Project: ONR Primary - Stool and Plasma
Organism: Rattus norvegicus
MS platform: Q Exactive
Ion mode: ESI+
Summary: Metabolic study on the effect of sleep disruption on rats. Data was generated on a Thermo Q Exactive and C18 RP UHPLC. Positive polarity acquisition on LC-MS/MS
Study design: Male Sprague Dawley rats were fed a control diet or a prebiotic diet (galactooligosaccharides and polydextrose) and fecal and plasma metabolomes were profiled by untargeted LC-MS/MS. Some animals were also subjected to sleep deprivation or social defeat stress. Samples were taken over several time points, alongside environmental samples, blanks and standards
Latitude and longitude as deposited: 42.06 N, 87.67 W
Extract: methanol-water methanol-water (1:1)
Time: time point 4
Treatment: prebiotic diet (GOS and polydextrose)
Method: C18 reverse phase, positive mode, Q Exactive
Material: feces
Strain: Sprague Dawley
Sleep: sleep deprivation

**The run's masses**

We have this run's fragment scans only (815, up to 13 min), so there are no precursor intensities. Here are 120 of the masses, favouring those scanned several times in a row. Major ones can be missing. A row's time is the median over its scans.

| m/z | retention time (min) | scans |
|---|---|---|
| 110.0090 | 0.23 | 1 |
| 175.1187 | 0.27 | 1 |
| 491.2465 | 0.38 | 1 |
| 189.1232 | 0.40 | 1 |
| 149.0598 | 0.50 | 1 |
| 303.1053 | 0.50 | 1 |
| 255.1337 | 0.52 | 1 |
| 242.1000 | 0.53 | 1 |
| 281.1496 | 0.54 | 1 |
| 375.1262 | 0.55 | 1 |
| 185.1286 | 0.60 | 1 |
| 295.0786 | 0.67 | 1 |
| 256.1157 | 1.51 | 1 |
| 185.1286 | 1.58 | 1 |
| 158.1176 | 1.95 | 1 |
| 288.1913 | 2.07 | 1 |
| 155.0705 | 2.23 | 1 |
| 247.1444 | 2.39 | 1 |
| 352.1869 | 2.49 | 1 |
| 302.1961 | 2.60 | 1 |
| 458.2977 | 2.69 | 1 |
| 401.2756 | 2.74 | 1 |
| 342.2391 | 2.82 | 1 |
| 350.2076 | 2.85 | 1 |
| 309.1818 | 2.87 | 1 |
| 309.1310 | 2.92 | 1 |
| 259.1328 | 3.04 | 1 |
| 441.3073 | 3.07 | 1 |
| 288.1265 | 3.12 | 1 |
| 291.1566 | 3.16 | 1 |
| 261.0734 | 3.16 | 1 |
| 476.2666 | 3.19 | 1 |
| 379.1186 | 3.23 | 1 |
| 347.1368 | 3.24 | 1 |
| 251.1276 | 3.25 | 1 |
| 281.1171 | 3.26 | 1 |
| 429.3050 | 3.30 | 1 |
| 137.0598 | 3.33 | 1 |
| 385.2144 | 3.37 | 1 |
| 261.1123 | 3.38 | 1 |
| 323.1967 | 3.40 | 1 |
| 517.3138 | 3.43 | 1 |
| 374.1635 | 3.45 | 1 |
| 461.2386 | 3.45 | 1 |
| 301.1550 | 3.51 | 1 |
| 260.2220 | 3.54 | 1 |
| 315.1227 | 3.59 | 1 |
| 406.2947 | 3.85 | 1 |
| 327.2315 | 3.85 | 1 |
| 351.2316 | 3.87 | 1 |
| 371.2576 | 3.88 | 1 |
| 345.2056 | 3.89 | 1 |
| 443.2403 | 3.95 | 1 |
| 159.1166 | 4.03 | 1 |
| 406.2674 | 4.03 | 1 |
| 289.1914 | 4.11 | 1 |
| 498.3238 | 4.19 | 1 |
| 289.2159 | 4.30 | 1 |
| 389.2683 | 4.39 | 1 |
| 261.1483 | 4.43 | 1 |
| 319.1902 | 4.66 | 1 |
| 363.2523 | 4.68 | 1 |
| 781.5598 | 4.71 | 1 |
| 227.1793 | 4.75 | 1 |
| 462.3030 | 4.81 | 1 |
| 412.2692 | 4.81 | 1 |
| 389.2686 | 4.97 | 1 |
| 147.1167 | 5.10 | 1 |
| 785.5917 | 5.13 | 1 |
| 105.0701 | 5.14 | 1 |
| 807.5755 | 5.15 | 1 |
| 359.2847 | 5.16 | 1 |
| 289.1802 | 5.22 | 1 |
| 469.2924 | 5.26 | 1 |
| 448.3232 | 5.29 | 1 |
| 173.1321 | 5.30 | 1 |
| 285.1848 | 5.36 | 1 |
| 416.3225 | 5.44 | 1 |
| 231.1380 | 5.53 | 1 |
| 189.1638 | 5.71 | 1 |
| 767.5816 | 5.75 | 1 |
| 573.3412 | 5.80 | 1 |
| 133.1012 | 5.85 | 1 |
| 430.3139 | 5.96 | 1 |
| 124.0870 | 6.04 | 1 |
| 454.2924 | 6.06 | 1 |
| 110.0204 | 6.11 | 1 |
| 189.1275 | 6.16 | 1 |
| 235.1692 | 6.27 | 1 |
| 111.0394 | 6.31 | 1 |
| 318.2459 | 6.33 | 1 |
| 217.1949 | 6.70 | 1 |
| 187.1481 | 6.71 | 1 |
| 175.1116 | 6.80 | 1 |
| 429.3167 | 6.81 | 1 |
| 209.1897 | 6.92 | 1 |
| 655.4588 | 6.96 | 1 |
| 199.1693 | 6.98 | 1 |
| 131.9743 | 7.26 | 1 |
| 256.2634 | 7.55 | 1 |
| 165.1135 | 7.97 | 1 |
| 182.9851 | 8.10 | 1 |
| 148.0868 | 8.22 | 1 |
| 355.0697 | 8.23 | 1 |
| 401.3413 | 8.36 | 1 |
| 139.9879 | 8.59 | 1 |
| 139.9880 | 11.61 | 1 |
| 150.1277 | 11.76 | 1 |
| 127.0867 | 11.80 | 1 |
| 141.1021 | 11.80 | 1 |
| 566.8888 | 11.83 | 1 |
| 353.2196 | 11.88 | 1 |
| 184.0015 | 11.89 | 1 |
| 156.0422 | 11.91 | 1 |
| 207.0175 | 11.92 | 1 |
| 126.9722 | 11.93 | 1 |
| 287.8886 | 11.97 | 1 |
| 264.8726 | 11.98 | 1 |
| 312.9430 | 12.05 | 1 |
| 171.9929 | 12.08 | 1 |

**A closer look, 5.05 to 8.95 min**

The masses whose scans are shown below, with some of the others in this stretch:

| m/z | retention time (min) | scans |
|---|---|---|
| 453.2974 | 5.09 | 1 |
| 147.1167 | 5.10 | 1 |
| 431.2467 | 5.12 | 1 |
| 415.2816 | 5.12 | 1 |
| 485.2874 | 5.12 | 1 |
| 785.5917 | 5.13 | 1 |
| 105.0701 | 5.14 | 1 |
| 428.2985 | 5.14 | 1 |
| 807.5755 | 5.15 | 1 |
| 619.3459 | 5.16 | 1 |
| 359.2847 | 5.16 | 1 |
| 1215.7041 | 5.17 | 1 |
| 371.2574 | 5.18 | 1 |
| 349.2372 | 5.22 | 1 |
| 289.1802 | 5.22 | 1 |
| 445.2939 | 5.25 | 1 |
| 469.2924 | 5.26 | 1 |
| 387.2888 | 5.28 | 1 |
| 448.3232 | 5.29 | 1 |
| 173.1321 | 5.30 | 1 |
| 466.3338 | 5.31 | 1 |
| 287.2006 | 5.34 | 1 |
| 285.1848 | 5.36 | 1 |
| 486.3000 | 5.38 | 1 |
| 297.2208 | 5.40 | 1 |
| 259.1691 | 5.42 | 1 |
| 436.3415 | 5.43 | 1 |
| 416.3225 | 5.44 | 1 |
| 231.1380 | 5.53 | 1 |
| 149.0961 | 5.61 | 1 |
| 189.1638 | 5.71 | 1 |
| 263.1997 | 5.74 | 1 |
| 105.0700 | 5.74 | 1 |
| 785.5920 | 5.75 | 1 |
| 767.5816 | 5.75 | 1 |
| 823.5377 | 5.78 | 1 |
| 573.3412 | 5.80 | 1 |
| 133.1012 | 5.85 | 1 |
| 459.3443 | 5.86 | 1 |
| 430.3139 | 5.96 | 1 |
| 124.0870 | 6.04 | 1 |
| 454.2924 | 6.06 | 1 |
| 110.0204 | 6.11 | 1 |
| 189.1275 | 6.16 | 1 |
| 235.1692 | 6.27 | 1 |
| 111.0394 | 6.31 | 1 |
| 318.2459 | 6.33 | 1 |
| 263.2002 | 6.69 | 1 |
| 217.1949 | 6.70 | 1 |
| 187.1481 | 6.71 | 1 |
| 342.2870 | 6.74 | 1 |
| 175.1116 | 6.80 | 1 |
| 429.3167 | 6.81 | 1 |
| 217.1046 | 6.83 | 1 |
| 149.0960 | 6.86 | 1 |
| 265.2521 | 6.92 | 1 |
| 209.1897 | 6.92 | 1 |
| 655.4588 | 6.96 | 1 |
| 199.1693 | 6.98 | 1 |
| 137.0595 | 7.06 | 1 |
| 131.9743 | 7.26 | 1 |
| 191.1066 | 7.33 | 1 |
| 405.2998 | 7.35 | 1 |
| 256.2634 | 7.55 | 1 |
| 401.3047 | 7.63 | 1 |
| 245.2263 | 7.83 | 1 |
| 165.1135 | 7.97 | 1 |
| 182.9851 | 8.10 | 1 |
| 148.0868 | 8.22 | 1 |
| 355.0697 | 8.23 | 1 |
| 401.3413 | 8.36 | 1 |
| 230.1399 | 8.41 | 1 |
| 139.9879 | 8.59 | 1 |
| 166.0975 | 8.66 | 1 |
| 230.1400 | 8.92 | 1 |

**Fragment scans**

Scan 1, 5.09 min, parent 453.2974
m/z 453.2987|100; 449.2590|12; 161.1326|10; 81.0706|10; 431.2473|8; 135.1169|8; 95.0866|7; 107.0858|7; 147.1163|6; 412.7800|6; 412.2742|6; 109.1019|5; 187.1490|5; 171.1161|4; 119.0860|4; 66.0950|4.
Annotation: Ion formula C27H42NaO4+; adduct and structure open. This ion alone may not settle the call.
Peaks:
453.2987: C27H42NaO4+ (precursor)
187.1490: C14H19+
161.1326: C12H17+
147.1163: C11H15+
135.1169: C10H15+
119.0860: C9H11+
109.1019: C8H13+
107.0858: C8H11+
95.0866: C7H11+
81.0706: C6H9+

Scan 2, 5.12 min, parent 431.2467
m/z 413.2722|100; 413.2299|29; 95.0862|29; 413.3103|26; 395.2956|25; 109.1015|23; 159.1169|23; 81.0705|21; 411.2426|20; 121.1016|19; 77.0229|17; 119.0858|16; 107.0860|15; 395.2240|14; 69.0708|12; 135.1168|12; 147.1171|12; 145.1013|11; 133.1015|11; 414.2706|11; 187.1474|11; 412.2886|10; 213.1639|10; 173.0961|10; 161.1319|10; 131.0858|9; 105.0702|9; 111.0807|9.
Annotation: Mass differences fit HF to 411.2426. Small ions: 159.1169 C12H15+, 147.1171 C11H15+, 145.1013 C11H13+, 135.1168 C10H15+, 133.1015 C10H13+, 131.0858 C10H11+, 121.1016 C9H13+, 119.0858 C9H11+, 111.0807 C7H11O+, 109.1015 C8H13+, 107.0860 C8H11+, 105.0702 C8H9+, 95.0862 C7H11+, 81.0705 C6H9+. Formula: undetermined. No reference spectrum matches.

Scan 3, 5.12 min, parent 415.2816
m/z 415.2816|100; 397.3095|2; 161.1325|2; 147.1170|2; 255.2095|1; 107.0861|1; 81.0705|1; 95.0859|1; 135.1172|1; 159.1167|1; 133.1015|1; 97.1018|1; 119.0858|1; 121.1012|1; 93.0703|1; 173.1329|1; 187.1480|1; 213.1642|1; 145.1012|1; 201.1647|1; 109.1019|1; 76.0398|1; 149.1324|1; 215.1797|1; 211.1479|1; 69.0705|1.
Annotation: Ion formula C24H40NaO4+; adduct and structure open. Class: Steroids and steroid derivatives.
Peaks:
415.2816: C24H40NaO4+ (precursor)
215.1797: C16H23+
213.1642: C16H21+
211.1479: C16H19+
201.1647: C15H21+
187.1480: C14H19+
173.1329: C13H17+
161.1325: C12H17+
159.1167: C12H15+
149.1324: C11H17+
147.1170: C11H15+
145.1012: C11H13+
135.1172: C10H15+
133.1015: C10H13+
121.1012: C9H13+
119.0858: C9H11+
109.1019: C8H13+
107.0861: C8H11+
97.1018: C7H13+
95.0859: C7H11+
93.0703: C7H9+
81.0705: C6H9+
69.0705: C5H9+

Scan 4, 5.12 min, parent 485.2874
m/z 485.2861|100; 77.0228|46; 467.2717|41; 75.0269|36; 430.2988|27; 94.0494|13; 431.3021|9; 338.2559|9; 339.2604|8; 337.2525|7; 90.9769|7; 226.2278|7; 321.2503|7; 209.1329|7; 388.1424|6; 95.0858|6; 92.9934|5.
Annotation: Ion formula C27H42NaO6+; adduct and structure open. A better scan would help confirm this.

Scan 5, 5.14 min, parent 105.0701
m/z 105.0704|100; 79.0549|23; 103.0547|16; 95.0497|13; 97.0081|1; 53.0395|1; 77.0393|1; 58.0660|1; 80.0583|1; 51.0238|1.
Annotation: Ion formula C8H9+; adduct and structure open.

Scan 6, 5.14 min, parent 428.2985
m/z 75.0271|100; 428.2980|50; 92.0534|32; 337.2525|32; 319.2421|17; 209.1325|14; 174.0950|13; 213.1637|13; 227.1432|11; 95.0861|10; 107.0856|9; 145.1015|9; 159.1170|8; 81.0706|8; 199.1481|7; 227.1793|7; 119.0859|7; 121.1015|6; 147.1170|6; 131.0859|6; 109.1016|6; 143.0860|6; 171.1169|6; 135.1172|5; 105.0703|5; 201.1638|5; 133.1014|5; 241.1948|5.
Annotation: Tentative composition C27H42NOS+.
Structure candidates for C27H45NO3S [M+H-2H2O]+, most likely first:
CSCCNC(=O)CCC(C)C1CCC2C3C=CC4CC(O)CCC4(C)C3CC(O)C12C (in silico): 19%
none of these: 81%
Peaks:
428.2980: C27H42NOS+ (precursor)
337.2525: C24H33O+ loss of C3H9NS
319.2421: C24H31+
241.1948: C18H25+
227.1793: C17H23+
227.1432: C16H19O+
213.1637: C16H21+
209.1325: C16H17+
201.1638: C15H21+
199.1481: C15H19+
174.0950: C8H16NOS+
171.1169: C13H15+
159.1170: C12H15+
147.1170: C11H15+
145.1015: C11H13+
143.0860: C11H11+
135.1172: C10H15+
133.1014: C10H13+
131.0859: C10H11+
121.1015: C9H13+
119.0859: C9H11+
109.1016: C8H13+
107.0856: C8H11+
105.0703: C8H9+
95.0861: C7H11+
92.0534: C3H10NS+
81.0706: C6H9+
75.0271: C3H7S+

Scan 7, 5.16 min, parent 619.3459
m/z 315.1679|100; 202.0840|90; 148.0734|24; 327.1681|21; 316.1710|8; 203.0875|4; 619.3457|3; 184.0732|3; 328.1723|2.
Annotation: [M+Na]+ of C33H48N4O6, probably Stercobilinogen, CCC1C(=O)NC(Cc2[nH]c(Cc3[nH]c(CC4NC(=O)C(C)C4CC)c(C)c3CCC(=O)O)c(CCC(=O)O)c2C)C1C.
Structure candidates for C33H48N4O6 [M+Na]+, most likely first:
Stercobilinogen, CCC1C(=O)NC(Cc2[nH]c(Cc3[nH]c(CC4NC(=O)C(C)C4CC)c(C)c3CCC(=O)O)c(CCC(=O)O)c2C)C1C: 77%
none of these: 23%
Peaks:
619.3457: C33H48N4NaO6+ (precursor)
202.0840: C10H13NNaO2+
148.0734: C7H11NNaO+

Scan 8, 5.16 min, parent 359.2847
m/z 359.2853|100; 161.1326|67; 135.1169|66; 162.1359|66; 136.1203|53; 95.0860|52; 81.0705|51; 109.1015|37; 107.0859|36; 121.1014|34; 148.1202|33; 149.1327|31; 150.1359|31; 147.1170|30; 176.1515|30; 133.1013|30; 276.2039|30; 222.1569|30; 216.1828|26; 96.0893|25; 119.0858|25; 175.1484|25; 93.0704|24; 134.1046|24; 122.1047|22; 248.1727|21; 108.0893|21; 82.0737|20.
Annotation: Small ions: 149.1327 C11H17+, 147.1170 C11H15+, 135.1169 C10H15+, 133.1013 C10H13+, 121.1014 C9H13+, 119.0858 C9H11+, 109.1015 C8H13+, 107.0859 C8H11+, 95.0860 C7H11+, 93.0704 C7H9+, 81.0705 C6H9+. Formula: undetermined. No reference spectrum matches.

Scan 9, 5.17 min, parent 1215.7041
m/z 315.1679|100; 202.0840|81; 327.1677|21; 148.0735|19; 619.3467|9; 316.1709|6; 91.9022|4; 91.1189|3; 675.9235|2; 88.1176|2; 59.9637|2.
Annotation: Comes out with scan 7, and the two masses fit one molecule, C33H48N4O6, as [M+Na]+ there and [2M+Na]+ here. So this ion is probably C66H96N8NaO12+.
Peaks:
148.0735: C7H11NNaO+

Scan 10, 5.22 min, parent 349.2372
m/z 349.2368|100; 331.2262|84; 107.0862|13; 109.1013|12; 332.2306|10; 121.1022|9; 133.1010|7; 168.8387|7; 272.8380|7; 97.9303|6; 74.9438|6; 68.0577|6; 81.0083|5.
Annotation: Ion C21H33O4+, likely [M+H]+ of C21H32O4; structure open.

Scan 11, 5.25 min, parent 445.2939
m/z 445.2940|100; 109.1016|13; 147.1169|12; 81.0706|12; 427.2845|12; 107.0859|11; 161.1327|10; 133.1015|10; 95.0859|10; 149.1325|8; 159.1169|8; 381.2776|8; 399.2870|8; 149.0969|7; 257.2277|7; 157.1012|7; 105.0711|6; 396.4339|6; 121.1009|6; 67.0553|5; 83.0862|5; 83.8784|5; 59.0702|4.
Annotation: Tentative composition C27H41O5+.
Structure candidates for C27H40O5 [M+H]+, most likely first:
CC1COC2(OC3CC4C5CCC6CC(O)CCC6(C)C5CC(=O)C4(C)C3C2C)C(=O)C1: 17%
none of these: 83%
Peaks:
445.2940: C27H41O5+ (precursor)
427.2845: C27H39O4+ loss of H2O
257.2277: C19H29+
161.1327: C12H17+
159.1169: C12H15+
157.1012: C12H13+
149.1325: C11H17+
149.0969: C10H13O+
147.1169: C11H15+
133.1015: C10H13+
121.1009: C9H13+
109.1016: C8H13+
107.0859: C8H11+
105.0711: C8H9+
95.0859: C7H11+
83.0862: C6H11+
81.0706: C6H9+
67.0553: C5H7+

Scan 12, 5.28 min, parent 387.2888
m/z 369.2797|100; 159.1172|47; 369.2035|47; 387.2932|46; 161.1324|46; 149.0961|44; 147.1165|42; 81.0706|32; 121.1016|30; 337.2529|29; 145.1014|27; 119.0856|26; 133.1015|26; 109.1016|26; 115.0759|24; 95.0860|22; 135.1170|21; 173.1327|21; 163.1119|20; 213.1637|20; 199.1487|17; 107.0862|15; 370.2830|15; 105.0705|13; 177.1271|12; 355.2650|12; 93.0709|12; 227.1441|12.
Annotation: Likely COC(=O)CCC(C)C1CCC2C3C(O)C(O)C4CC(O)CCC4(C)C3CCC12C or a close isomer (C25H42O5, [M+H-2H2O]+). Class: Steroids and steroid derivatives.
Structure candidates, most likely first:
COC(=O)CCC(C)C1CCC2C3C(O)C(O)C4CC(O)CCC4(C)C3CCC12C as [M+H-2H2O]+: 14%
COC(=O)CCC(C)C1CCC2C3C(O)CC4(O)CC(O)CCC4(C)C3CCC12C as [M+H-2H2O]+: 8%
COC(=O)CCC(C)C1CCC2C3CC(=O)C4CC(O)CCC4(C)C3CCC12C as [M+H-H2O]+: 4%
none of these: 74%
Peaks:
387.2932: C25H39O3+ (precursor)
369.2797: C25H37O2+ loss of H2O
355.2650: C24H35O2+ loss of CH4O
337.2529: C24H33O+
227.1441: C16H19O+
213.1637: C16H21+
199.1487: C15H19+
177.1271: C12H17O+
173.1327: C13H17+
163.1119: C11H15O+
161.1324: C12H17+
159.1172: C12H15+
149.0961: C10H13O+
147.1165: C11H15+
145.1014: C11H13+
135.1170: C10H15+
133.1015: C10H13+
121.1016: C9H13+
119.0856: C9H11+
115.0759: C6H11O2+
109.1016: C8H13+
107.0862: C8H11+
105.0705: C8H9+
95.0860: C7H11+
93.0709: C7H9+
81.0706: C6H9+

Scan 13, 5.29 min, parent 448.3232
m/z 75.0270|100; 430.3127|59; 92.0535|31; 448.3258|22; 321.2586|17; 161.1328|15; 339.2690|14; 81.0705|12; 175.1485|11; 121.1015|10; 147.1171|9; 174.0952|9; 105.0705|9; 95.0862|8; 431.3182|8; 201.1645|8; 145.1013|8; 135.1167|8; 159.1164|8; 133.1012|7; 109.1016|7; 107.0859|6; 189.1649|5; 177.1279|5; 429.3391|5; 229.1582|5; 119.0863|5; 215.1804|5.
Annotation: Tentative composition C27H46NO2S+.
Peaks:
448.3258: C27H46NO2S+ (precursor)
339.2690: C24H35O+
321.2586: C24H33+
215.1804: C16H23+
201.1645: C15H21+
189.1649: C14H21+
177.1279: C12H17O+
175.1485: C13H19+
174.0952: C8H16NOS+
161.1328: C12H17+
159.1164: C12H15+
147.1171: C11H15+
145.1013: C11H13+
135.1167: C10H15+
133.1012: C10H13+
121.1015: C9H13+
119.0863: C9H11+
109.1016: C8H13+
107.0859: C8H11+
105.0705: C8H9+
95.0862: C7H11+
92.0535: C3H10NS+
81.0705: C6H9+
75.0270: C3H7S+

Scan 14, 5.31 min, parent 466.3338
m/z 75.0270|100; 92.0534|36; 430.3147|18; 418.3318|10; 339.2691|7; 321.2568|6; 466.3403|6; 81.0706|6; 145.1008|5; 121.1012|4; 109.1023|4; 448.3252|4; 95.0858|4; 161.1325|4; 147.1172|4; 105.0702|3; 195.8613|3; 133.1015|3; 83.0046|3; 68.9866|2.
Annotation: [M+H]+ of C27H47NO3S; a weak lead is CSCCNC(=O)CCC(C)C1CCC2C3CCC4CC(O)CCC4(C)C3CC(O)C12C or something close to it. Class: Steroids and steroid derivatives.
Structure candidates for C27H47NO3S [M+H]+, most likely first:
CSCCNC(=O)CCC(C)C1CCC2C3CCC4CC(O)CCC4(C)C3CC(O)C12C: 31%
CSCCNC(=O)CCC(C)C1CCC2C3C(O)CC4CC(O)CCC4(C)C3CCC12C: 19%
none of these: 50%
Peaks:
466.3403: C27H48NO3S+ (precursor)
448.3252: C27H46NO2S+ loss of H2O
430.3147: C27H44NOS+ loss of 2 H2O
418.3318: C26H44NO3+ loss of CH4S
339.2691: C24H35O+
145.1008: C11H13+
121.1012: C9H13+
109.1023: C8H13+
95.0858: C7H11+
92.0534: C3H10NS+
81.0706: C6H9+
75.0270: C3H7S+

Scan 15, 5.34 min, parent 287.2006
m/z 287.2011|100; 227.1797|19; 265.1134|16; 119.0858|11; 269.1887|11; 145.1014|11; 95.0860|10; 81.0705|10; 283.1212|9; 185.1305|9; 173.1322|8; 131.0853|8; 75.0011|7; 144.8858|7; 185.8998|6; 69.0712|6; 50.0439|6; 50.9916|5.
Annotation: Ion formula C19H27O2+; adduct and structure open.

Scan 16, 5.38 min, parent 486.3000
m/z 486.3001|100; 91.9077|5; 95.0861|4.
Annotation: Tentative composition C27H45NNaO3S+. This ion alone may not settle the call.

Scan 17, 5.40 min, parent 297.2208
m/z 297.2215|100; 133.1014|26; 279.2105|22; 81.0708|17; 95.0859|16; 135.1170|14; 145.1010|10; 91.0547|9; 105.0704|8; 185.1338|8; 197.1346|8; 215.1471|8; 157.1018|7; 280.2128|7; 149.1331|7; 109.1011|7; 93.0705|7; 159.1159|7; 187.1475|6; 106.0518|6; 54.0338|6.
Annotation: Tentative composition C21H29O+.
Peaks:
297.2215: C21H29O+ (precursor)
279.2105: C21H27+ loss of H2O
185.1338: C14H17+
157.1018: C12H13+
149.1331: C11H17+
145.1010: C11H13+
135.1170: C10H15+
133.1014: C10H13+
109.1011: C8H13+
105.0704: C8H9+
95.0859: C7H11+
93.0705: C7H9+
91.0547: C7H7+
81.0708: C6H9+

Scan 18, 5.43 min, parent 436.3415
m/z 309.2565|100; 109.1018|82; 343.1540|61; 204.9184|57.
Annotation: Tentative composition C26H46NO4+.

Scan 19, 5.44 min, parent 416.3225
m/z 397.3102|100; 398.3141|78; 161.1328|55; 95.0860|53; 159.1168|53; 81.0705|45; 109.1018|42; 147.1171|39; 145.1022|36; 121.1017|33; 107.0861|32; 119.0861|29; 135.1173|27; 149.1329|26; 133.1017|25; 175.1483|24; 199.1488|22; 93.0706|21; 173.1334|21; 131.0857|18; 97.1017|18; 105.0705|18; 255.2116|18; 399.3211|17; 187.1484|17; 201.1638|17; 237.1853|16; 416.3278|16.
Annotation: Ion formula C27H43O3+; adduct and structure open. Class: Steroids and steroid derivatives. What was isolated is the M+1 isotope of that ion.

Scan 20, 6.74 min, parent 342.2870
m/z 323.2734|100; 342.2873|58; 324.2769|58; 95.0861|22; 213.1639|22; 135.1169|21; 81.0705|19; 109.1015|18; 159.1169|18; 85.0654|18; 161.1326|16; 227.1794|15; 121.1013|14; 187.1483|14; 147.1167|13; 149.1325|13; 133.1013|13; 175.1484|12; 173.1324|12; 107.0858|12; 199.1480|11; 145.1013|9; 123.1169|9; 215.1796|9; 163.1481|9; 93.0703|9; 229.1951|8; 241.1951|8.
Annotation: Tentative composition C24H37O+. What was isolated is the M+1 isotope of that ion.

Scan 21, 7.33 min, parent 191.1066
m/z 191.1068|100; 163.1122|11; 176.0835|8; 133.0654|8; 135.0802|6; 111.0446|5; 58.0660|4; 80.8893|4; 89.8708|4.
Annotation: Ion formula C12H15O2+; adduct and structure open.
Structure candidates for C12H14O2 [M+H]+, most likely first:
5-methoxy-6-methyl-3,4-dihydro-1H-naphthalen-2-one, COc1c(C)ccc2c1CCC(=O)C2: 17%
7-methoxy-8-methyl-3,4-dihydro-1H-naphthalen-2-one, COc1ccc2c(c1C)CC(=O)CC2: 13%
7-methoxy-1,6-dimethyl-1,3-dihydroinden-2-one, COc1c(C)ccc2c1C(C)C(=O)C2: 9%
7-methoxy-6-methyl-3,4-dihydro-2H-naphthalen-1-one, COc1cc2c(cc1C)CCCC2=O: 9%
none of these: 52%
Peaks:
191.1068: C12H15O2+ (precursor)
176.0835: C11H12O2+•
163.1122: C11H15O+ loss of CO
135.0802: C9H11O+ loss of C3H4O
133.0654: C9H9O+ loss of C3H6O
111.0446: C6H7O2+ loss of C6H8

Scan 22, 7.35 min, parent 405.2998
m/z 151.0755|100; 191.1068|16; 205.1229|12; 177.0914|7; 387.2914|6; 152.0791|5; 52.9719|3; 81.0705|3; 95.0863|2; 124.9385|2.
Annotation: Ion formula C25H41O4+; adduct and structure open. Class: Prenol lipids.
Peaks:
387.2914: C25H39O3+ loss of H2O
205.1229: C13H17O2+
191.1068: C12H15O2+
177.0914: C11H13O2+
151.0755: C9H11O2+

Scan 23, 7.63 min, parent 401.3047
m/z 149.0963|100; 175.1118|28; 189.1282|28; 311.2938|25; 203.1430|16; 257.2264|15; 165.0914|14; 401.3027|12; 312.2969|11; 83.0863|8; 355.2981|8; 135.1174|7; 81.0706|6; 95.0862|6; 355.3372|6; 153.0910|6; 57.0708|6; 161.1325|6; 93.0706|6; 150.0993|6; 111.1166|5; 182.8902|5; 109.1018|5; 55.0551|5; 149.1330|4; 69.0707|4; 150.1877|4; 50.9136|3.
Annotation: Tentative composition C26H41O3+.
Peaks:
401.3027: C26H41O3+ (precursor)
257.2264: C19H29+
203.1430: C14H19O+
189.1282: C13H17O+
175.1118: C12H15O+
165.0914: C10H13O2+
161.1325: C12H17+
153.0910: C9H13O2+
149.1330: C11H17+
149.0963: C10H13O+
135.1174: C10H15+
111.1166: C8H15+
109.1018: C8H13+
95.0862: C7H11+
93.0706: C7H9+
83.0863: C6H11+
81.0706: C6H9+
69.0707: C5H9+
57.0708: C4H9+
55.0551: C4H7+

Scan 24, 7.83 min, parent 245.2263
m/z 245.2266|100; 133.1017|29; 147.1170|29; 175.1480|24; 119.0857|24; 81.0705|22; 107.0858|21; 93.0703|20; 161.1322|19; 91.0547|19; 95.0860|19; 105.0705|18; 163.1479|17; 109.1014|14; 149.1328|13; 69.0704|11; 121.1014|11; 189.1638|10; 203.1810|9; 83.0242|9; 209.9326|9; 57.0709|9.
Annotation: Ion formula C18H29+; adduct and structure open.
Peaks:
245.2266: C18H29+ (precursor)
189.1638: C14H21+ loss of C4H8
175.1480: C13H19+ loss of C5H10
163.1479: C12H19+ loss of C6H10
161.1322: C12H17+ loss of C6H12
149.1328: C11H17+ loss of C7H12
147.1170: C11H15+ loss of C7H14
133.1017: C10H13+
121.1014: C9H13+
119.0857: C9H11+
109.1014: C8H13+
107.0858: C8H11+
105.0705: C8H9+
95.0860: C7H11+
93.0703: C7H9+
91.0547: C7H7+
81.0705: C6H9+
69.0704: C5H9+
57.0709: C4H9+

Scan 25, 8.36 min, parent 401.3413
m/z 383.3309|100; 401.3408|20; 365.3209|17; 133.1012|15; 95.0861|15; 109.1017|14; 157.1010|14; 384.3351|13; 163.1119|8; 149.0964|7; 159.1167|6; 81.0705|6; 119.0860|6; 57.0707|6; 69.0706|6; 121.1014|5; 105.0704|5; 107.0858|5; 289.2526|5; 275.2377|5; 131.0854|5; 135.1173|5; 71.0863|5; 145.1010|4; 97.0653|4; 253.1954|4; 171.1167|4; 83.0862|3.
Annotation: Ion formula C27H45O2+; adduct and structure open.
Peaks:
401.3408: C27H45O2+ (precursor)
383.3309: C27H43O+ loss of H2O
365.3209: C27H41+ loss of 2 H2O
289.2526: C20H33O+
275.2377: C19H31O+
163.1119: C11H15O+
159.1167: C12H15+
157.1010: C12H13+
149.0964: C10H13O+
145.1010: C11H13+
135.1173: C10H15+
133.1012: C10H13+
131.0854: C10H11+
121.1014: C9H13+
119.0860: C9H11+
109.1017: C8H13+
107.0858: C8H11+
105.0704: C8H9+
97.0653: C6H9O+
95.0861: C7H11+
81.0705: C6H9+
71.0863: C5H11+
69.0706: C5H9+
57.0707: C4H9+

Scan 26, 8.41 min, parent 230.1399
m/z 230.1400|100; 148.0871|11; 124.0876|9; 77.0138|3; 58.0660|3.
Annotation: Ion formula C12H16N5+; adduct and structure open.
Peaks:
230.1400: C12H16N5+ (precursor)
148.0871: C8H10N3+ loss of C4H6N2
124.0876: C6H10N3+
77.0138: C4HN2+
58.0660: C3H8N+

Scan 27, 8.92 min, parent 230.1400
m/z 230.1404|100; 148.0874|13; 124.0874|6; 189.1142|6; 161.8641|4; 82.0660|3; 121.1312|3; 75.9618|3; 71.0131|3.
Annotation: Ion formula C12H16N5+; adduct and structure open.
Peaks:
230.1404: C12H16N5+ (precursor)
189.1142: C10H13N4+ loss of C2H3N
148.0874: C8H10N3+ loss of C4H6N2
124.0874: C6H10N3+
82.0660: C5H8N+

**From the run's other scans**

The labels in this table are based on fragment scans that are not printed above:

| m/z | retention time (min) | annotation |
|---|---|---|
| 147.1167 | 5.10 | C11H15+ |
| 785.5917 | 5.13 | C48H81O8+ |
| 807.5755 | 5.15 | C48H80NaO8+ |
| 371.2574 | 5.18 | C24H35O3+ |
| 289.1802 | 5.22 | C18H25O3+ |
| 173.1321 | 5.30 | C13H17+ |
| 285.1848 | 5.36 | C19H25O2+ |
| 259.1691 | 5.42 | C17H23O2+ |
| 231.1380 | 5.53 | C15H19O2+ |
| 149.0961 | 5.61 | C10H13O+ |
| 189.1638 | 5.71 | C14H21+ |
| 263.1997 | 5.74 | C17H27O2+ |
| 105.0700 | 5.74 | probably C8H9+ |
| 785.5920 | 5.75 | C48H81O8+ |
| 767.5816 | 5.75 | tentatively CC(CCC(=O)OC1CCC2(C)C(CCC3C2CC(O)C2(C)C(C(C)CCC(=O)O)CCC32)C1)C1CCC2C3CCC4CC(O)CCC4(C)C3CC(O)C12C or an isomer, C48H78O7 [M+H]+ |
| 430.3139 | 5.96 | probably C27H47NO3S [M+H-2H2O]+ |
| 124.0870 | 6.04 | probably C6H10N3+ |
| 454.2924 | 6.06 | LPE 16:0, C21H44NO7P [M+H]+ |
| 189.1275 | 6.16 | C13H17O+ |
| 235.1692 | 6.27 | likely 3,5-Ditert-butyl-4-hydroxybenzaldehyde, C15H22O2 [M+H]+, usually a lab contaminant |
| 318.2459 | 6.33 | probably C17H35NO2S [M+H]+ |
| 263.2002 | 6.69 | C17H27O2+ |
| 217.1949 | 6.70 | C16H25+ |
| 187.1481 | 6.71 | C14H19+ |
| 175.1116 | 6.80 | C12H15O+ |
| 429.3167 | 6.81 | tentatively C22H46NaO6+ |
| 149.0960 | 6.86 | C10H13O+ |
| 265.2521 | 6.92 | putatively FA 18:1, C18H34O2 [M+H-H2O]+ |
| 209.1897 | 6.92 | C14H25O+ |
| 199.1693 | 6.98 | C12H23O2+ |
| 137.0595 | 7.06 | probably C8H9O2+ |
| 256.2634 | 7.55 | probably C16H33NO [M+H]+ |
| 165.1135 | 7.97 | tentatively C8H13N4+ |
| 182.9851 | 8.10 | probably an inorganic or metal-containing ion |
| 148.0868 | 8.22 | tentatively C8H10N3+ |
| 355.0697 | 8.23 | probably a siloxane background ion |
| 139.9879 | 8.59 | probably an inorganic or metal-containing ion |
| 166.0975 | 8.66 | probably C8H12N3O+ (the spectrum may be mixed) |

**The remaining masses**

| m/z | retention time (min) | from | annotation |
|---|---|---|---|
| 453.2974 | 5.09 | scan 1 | probably C27H42NaO4+ |
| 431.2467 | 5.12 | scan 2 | no label |
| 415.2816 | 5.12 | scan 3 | C24H40NaO4+ |
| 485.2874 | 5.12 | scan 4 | probably C27H42NaO6+ |
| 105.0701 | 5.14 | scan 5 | probably C8H9+ |
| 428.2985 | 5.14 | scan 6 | tentatively C27H42NOS+ |
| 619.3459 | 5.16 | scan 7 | likely Stercobilinogen, C33H48N4O6 [M+Na]+ |
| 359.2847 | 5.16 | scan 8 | no label |
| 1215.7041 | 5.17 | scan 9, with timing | probably [2M+Na]+ of the molecule that gives 619.3459 (likely Stercobilinogen) |
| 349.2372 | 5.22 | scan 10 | probably C21H32O4 [M+H]+ |
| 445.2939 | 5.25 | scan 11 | tentatively C27H41O5+ |
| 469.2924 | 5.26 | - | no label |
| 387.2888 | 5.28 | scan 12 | likely COC(=O)CCC(C)C1CCC2C3C(O)C(O)C4CC(O)CCC4(C)C3CCC12C or an isomer, C25H42O5 [M+H-2H2O]+ |
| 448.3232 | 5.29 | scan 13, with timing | probably [M+H-H2O]+ of the molecule that gives 466.3338 (C27H47NO3S) |
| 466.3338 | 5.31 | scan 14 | tentatively CSCCNC(=O)CCC(C)C1CCC2C3CCC4CC(O)CCC4(C)C3CC(O)C12C or an isomer, C27H47NO3S [M+H]+ |
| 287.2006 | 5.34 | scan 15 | probably C19H27O2+ |
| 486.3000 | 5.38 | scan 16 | tentatively C27H45NNaO3S+ |
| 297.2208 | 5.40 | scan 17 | tentatively C21H29O+ |
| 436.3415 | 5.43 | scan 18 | tentatively C26H46NO4+ |
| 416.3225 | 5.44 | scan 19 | perhaps an isotope peak of C27H43O3+ |
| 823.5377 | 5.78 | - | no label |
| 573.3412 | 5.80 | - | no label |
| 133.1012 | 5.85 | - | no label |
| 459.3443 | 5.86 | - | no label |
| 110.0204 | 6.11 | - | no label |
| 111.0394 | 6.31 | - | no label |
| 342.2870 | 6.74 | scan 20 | perhaps an isotope peak of C24H37O+ |
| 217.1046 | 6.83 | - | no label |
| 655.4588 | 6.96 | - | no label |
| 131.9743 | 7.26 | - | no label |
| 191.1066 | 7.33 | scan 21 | C12H15O2+ |
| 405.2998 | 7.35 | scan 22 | C25H41O4+ |
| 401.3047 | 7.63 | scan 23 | tentatively C26H41O3+ |
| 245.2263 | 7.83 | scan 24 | C18H29+ |
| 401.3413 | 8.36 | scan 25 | C27H45O2+ |
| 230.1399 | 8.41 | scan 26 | C12H16N5+ |
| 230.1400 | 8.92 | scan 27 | C12H16N5+ |

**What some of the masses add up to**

- At 5.16 min, 2 masses probably come from one molecule, likely Stercobilinogen (C33H48N4O6): 619.3459 [M+Na]+ and 1215.7041 [2M+Na]+.
- At 5.31 min, 2 masses probably come from one molecule, tentatively CSCCNC(=O)CCC(C)C1CCC2C3CCC4CC(O)CCC4(C)C3CC(O)C12C or an isomer (C27H47NO3S): 466.3338 [M+H]+ and 448.3232 [M+H-H2O]+.